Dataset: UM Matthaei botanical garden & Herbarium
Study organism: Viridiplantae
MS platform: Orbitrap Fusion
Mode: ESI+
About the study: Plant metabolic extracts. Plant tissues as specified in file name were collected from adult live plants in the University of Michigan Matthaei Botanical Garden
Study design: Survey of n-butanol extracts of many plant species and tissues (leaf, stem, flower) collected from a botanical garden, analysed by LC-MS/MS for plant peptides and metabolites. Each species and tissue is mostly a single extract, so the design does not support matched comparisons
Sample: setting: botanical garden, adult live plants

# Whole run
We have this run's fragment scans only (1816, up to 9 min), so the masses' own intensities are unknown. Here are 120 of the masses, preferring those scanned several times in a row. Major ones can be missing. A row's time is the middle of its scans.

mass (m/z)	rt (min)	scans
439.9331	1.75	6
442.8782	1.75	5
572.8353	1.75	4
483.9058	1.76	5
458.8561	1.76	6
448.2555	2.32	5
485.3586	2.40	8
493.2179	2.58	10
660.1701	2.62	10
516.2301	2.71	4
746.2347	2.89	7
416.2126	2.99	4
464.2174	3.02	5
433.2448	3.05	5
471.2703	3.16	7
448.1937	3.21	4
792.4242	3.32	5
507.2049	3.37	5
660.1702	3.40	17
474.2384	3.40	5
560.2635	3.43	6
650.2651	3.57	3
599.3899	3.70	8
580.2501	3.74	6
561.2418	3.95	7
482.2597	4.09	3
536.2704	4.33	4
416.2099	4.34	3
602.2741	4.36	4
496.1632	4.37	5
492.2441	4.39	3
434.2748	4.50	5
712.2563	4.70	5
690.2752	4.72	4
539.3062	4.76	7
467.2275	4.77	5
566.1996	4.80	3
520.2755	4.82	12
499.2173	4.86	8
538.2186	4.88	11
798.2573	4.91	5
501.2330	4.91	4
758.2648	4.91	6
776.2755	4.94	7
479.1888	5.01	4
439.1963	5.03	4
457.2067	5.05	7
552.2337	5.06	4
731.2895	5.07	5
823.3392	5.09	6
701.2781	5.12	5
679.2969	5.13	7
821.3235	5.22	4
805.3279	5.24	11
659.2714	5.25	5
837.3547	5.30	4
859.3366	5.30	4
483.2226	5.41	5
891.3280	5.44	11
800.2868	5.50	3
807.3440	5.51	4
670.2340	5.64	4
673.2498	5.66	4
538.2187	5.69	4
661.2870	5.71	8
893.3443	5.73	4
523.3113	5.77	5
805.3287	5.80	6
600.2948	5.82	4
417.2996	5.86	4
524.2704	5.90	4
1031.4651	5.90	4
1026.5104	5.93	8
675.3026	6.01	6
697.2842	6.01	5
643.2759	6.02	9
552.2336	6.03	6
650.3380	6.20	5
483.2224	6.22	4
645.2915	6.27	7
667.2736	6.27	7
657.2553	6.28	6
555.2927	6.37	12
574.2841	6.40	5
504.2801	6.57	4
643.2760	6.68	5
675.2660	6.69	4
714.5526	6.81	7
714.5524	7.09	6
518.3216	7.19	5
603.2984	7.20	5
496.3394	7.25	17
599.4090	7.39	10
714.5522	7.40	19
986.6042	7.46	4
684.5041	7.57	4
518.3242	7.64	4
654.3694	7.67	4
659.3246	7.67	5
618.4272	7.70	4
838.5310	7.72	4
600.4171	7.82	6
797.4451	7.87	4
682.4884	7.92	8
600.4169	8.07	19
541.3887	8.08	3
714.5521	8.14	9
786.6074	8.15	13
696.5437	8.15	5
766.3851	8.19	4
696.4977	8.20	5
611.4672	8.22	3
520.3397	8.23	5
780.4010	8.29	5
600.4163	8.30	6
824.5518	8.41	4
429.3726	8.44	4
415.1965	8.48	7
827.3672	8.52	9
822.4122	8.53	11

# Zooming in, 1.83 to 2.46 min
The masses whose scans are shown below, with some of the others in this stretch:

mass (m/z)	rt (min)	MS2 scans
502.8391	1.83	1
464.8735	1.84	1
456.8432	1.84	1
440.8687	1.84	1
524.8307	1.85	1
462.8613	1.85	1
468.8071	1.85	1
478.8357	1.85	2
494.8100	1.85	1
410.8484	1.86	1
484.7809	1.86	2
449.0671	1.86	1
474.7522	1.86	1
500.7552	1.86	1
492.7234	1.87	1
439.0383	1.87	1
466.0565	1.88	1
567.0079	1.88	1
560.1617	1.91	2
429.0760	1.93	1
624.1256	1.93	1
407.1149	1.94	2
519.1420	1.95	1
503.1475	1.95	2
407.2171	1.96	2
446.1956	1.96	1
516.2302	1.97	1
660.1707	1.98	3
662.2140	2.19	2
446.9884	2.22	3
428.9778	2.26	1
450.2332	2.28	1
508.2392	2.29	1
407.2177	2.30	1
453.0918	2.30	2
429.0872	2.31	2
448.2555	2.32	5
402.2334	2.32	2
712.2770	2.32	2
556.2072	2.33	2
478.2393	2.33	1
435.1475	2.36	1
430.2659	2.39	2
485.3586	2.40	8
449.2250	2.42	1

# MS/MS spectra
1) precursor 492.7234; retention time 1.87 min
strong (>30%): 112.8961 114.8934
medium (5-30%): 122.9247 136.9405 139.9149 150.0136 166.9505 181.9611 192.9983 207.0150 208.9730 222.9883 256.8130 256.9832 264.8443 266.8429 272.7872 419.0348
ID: Reads as inorganic or metal-containing ion.

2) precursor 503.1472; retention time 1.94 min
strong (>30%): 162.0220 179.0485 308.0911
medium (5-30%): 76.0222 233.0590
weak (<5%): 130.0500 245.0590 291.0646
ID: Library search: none. Formula candidates: C24H27N2O8S+, score 0.10.

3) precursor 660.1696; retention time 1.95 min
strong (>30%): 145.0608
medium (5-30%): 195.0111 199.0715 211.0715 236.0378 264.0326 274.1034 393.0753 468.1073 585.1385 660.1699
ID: Likely formula C26H33N3O15S ([M+H]+, ion C26H34N3O15S+). Likely class: Carboxylic acids and derivatives.
Peak assignments:
- m/z 660.1699 C26H34N3O15S+ precursor
- m/z 585.1385 C24H29N2O13S+ (loss of C2H5NO2)
- m/z 468.1073 C19H22N3O9S+
- m/z 393.0753 C17H17N2O7S+
- m/z 274.1034 C10H16N3O6+
- m/z 264.0326 C12H10NO4S+
- m/z 236.0378 C11H10NO3S+
- m/z 211.0715 C9H11N2O4+
- m/z 199.0715 C8H11N2O4+
- m/z 195.0111 C9H7O3S+
- m/z 145.0608 C5H9N2O3+

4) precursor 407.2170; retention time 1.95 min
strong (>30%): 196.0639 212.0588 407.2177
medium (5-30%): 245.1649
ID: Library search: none. Formula candidates: C21H31N2O6+, score 0.39. Losses from the precursor: C6H10O5 to 245.1649.

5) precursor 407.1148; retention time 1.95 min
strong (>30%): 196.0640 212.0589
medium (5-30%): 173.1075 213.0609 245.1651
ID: Best ion formula, uncertain: C14H24NaO12+. A better scan would help confirm this. Much of the strong signal is not assigned to this ion.

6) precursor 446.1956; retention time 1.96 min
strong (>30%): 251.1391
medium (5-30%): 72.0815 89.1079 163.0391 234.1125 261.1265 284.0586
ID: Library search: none. Formula candidates: C19H32N3O7S+, score 0.58. If right, neutral C19H31N3O7S, [M+H]+. Under C19H32N3O7S+: assigned product ions: 284.0586 C12H14NO5S+, 261.1265 C11H21N2O3S+, 251.1391 C13H19N2O3+, 234.1125 C13H16NO3+, 163.0391 C9H7O3+, 89.1079 C4H13N2+, 72.0815 C4H10N+.

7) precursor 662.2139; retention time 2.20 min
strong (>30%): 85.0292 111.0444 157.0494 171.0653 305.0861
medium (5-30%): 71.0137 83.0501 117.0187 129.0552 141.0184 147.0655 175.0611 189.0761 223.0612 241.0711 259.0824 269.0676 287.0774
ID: Likely formula C24H36O20 ([M+NH4]+, ion C24H40NO20+). Likely class: Organooxygen compounds.
Peak assignments:
- m/z 305.0861 C12H17O9+
- m/z 287.0774 C12H15O8+
- m/z 259.0824 C11H15O7+
- m/z 241.0711 C11H13O6+
- m/z 223.0612 C11H11O5+
- m/z 189.0761 C8H13O5+
- m/z 175.0611 C7H11O5+
- m/z 171.0653 C8H11O4+
- m/z 157.0494 C7H9O4+
- m/z 147.0655 C6H11O4+
- m/z 141.0184 C6H5O4+
- m/z 129.0552 C6H9O3+
- m/z 117.0187 C4H5O4+
- m/z 111.0444 C6H7O2+
- m/z 85.0292 C4H5O2+
- m/z 83.0501 C5H7O+
- m/z 71.0137 C3H3O2+

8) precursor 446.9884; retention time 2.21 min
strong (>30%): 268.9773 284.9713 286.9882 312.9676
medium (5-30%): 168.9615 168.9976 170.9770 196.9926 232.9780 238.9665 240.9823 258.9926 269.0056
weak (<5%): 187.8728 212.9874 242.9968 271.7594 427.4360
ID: Reads as inorganic or metal-containing ion.

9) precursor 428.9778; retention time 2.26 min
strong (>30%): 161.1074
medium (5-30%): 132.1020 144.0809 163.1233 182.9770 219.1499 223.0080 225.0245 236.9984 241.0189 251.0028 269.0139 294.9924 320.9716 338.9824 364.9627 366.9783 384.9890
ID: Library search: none. No confident formula. Losses from the precursor: CO2 to 384.9890, CH2O2 + H2O to 364.9627. Fragments with one fitting formula: 163.1233 C10H15N2+, 161.1074 C10H13N2+, 144.0809 C10H10N+, 132.1020 C6H14NO2+.

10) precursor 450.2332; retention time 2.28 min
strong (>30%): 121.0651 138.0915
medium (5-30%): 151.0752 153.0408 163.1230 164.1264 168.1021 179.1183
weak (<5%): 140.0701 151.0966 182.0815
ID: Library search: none. No confident formula. Fragments with one fitting formula: 163.1230 C10H15N2+, 138.0915 C8H12NO+, 121.0651 C8H9O+.

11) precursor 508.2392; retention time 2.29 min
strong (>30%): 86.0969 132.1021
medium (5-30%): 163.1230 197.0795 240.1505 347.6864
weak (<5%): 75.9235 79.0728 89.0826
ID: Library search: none. No confident formula. Fragments with one fitting formula: 163.1230 C10H15N2+, 132.1021 C6H14NO2+, 86.0969 C5H12N+. Possible markers: 86.0969 (leucine or isoleucine immonium).

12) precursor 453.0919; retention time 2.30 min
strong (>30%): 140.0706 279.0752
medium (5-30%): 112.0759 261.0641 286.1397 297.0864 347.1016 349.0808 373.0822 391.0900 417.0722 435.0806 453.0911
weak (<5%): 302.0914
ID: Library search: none. Formula candidates: C14H21N4O11S+, score 0.14. Fragments with one fitting formula: 140.0706 C7H10NO2+, 112.0759 C6H10NO+.

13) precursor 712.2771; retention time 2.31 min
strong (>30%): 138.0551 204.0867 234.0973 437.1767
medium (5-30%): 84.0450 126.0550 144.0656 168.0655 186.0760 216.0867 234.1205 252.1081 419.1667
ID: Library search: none. Formula candidates: C28H46N3O18+, score 0.31. Fragments with one fitting formula: 168.0655 C8H10NO3+, 144.0656 C6H10NO3+, 138.0551 C7H8NO2+, 126.0550 C6H8NO2+, 84.0450 C4H6NO+.

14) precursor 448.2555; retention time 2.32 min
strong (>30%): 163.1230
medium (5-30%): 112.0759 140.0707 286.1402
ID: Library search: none. Formula candidates: C22H34N5O5+, score 0.46. Fragments with one fitting formula: 163.1230 C10H15N2+, 140.0707 C7H10NO2+, 112.0759 C6H10NO+.

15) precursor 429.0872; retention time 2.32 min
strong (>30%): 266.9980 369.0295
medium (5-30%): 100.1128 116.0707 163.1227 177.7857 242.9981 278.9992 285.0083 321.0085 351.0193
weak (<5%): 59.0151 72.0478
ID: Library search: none. No confident formula. Fragments with one fitting formula: 163.1227 C10H15N2+, 116.0707 C5H10NO2+.

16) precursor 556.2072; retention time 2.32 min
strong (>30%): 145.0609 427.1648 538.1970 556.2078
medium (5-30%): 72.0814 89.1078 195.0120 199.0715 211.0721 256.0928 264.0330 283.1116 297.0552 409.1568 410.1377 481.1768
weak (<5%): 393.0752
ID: Likely formula C23H33N5O9S ([M+H]+, ion C23H34N5O9S+). Likely class: Carboxylic acids and derivatives.
Peak assignments:
- m/z 556.2078 C23H34N5O9S+ precursor
- m/z 538.1970 C23H32N5O8S+ (loss of H2O)
- m/z 481.1768 C21H29N4O7S+ (loss of C2H5NO2)
- m/z 427.1648 C18H27N4O6S+
- m/z 410.1377 C18H24N3O6S+
- m/z 393.0752 C17H17N2O7S+
- m/z 264.0330 C12H10NO4S+
- m/z 256.0928 C10H14N3O5+
- m/z 211.0721 C9H11N2O4+
- m/z 199.0715 C8H11N2O4+
- m/z 195.0120 C9H7O3S+
- m/z 145.0609 C5H9N2O3+
- m/z 89.1078 C4H13N2+
- m/z 72.0814 C4H10N+

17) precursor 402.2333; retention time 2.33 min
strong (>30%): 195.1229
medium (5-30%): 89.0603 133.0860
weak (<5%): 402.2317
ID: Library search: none. Formula candidates: C16H36NO10+, score 0.69. If right, neutral C16H32O10, [M+NH4]+. Under C16H36NO10+: assigned ions: 195.1229 C8H19O5+, 133.0860 C6H13O3+, 89.0603 C4H9O2+.

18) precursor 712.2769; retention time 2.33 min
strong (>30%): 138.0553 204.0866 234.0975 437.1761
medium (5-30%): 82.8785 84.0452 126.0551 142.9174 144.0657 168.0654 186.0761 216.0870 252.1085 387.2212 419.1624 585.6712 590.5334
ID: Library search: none. Formula candidates: C28H46N3O18+, score 0.14. Fragments with one fitting formula: 168.0654 C8H10NO3+, 144.0657 C6H10NO3+, 138.0553 C7H8NO2+, 126.0551 C6H8NO2+.

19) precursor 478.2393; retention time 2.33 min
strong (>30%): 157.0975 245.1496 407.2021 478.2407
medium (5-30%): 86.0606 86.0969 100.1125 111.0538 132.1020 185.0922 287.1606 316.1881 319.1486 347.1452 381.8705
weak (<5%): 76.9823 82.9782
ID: Likely formula C20H35N3O10 ([M+H]+, ion C20H36N3O10+). Likely class: Carboxylic acids and derivatives.
Peak assignments:
- m/z 478.2407 C20H36N3O10+ precursor
- m/z 407.2021 C17H31N2O9+ (loss of C3H5NO)
- m/z 347.1452 C14H23N2O8+
- m/z 287.1606 C13H23N2O5+
- m/z 245.1496 C11H21N2O4+
- m/z 185.0922 C8H13N2O3+
- m/z 157.0975 C7H13N2O2+
- m/z 132.1020 C6H14NO2+
- m/z 100.1125 C6H14N+
- m/z 86.0969 C5H12N+
- m/z 86.0606 C4H8NO+

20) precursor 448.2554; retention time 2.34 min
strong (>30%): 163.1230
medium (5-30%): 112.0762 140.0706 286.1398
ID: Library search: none. Formula candidates: C22H34N5O5+, score 0.29. Fragments with one fitting formula: 163.1230 C10H15N2+, 140.0706 C7H10NO2+, 112.0762 C6H10NO+.

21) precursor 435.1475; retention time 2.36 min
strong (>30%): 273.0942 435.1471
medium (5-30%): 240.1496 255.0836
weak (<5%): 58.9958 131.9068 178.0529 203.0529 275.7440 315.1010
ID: Best ion formula, uncertain: C16H28NaO12+.
Peak assignments:
- m/z 435.1471 C16H28NaO12+ precursor
- m/z 273.0942 C10H18NaO7+
- m/z 255.0836 C10H16NaO6+
- m/z 203.0529 C6H12NaO6+

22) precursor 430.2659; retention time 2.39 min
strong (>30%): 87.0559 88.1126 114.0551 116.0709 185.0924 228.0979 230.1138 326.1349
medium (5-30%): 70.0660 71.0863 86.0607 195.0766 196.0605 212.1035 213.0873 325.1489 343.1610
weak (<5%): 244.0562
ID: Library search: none. Formula candidates: C19H36N5O6+, score 0.30. Fragments with one fitting formula: 116.0709 C5H10NO2+, 114.0551 C5H8NO2+, 88.1126 C5H14N+, 87.0559 C3H7N2O+, 86.0607 C4H8NO+.

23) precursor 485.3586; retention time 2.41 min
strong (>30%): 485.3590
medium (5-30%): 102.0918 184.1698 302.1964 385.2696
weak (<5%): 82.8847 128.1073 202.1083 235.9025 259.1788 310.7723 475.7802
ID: Likely formula C26H48N2O6 ([M+H]+, ion C26H49N2O6+). Likely class: Piperidines.
Peak assignments:
- m/z 485.3590 C26H49N2O6+ precursor
- m/z 385.2696 C20H37N2O5+
- m/z 302.1964 C15H28NO5+
- m/z 202.1083 C9H16NO4+
- m/z 184.1698 C11H22NO+
- m/z 128.1073 C7H14NO+
- m/z 102.0918 C5H12NO+
Structure candidates for C26H48N2O6 [M+H]+, most likely first:
- CC1(C)CC(OC(=O)CCC(=O)OC2CC(C)(C)N(CCO)C(C)(C)C2)CC(C)(C)N1CCO, p=49%
- CCON1C(C)(C)CC(OC(=O)CCC(=O)OC2CC(C)(C)N(OCC)C(C)(C)C2)CC1(C)C, p=5%
- other, p=46%

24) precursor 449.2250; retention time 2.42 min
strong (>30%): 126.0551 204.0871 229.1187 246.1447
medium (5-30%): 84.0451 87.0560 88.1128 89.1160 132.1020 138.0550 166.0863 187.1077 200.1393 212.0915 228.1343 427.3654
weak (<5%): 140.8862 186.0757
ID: The ion is C18H33N4O9+.
Peak assignments:
- m/z 246.1447 C10H20N3O4+
- m/z 229.1187 C10H17N2O4+
- m/z 228.1343 C10H18N3O3+
- m/z 212.0915 C10H14NO4+
- m/z 204.0871 C8H14NO5+
- m/z 200.1393 C9H18N3O2+
- m/z 187.1077 C8H15N2O3+
- m/z 186.0757 C8H12NO4+
- m/z 166.0863 C9H12NO2+
- m/z 138.0550 C7H8NO2+
- m/z 132.1020 C6H14NO2+
- m/z 126.0551 C6H8NO2+
- m/z 88.1128 C5H14N+
- m/z 87.0560 C3H7N2O+
- m/z 84.0451 C4H6NO+

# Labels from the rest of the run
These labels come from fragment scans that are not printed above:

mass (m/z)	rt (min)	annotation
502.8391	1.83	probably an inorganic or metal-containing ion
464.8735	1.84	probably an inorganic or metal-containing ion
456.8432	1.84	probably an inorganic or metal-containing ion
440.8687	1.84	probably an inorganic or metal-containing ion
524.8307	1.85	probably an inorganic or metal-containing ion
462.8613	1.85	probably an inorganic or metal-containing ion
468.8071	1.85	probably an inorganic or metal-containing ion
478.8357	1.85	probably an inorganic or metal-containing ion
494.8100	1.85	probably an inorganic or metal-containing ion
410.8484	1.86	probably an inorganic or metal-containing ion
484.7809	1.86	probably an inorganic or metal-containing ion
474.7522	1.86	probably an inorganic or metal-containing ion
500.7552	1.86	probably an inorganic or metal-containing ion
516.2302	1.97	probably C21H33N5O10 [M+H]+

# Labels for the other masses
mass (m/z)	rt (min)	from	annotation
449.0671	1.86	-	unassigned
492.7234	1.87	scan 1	probably an inorganic or metal-containing ion
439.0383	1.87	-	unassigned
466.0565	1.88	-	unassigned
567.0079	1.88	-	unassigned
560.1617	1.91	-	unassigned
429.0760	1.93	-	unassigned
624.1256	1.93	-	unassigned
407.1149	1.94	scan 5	tentatively C14H24NaO12+ (the spectrum may be mixed)
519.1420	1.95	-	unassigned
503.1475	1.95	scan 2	unassigned
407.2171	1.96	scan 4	unassigned
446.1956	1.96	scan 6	unassigned
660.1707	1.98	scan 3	probably C26H33N3O15S [M+H]+
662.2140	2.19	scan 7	probably C24H36O20 [M+NH4]+
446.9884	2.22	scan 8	probably an inorganic or metal-containing ion
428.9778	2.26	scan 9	unassigned
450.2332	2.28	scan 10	unassigned
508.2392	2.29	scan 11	unassigned
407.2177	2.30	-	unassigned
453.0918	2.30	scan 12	unassigned
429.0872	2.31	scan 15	unassigned
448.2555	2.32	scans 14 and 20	unassigned
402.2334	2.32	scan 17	unassigned
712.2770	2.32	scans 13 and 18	unassigned
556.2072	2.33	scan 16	probably C23H33N5O9S [M+H]+
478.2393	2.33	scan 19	probably C20H35N3O10 [M+H]+
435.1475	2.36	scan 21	tentatively C16H28NaO12+
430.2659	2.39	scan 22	unassigned
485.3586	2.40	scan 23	probably C26H48N2O6 [M+H]+
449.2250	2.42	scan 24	C18H33N4O9+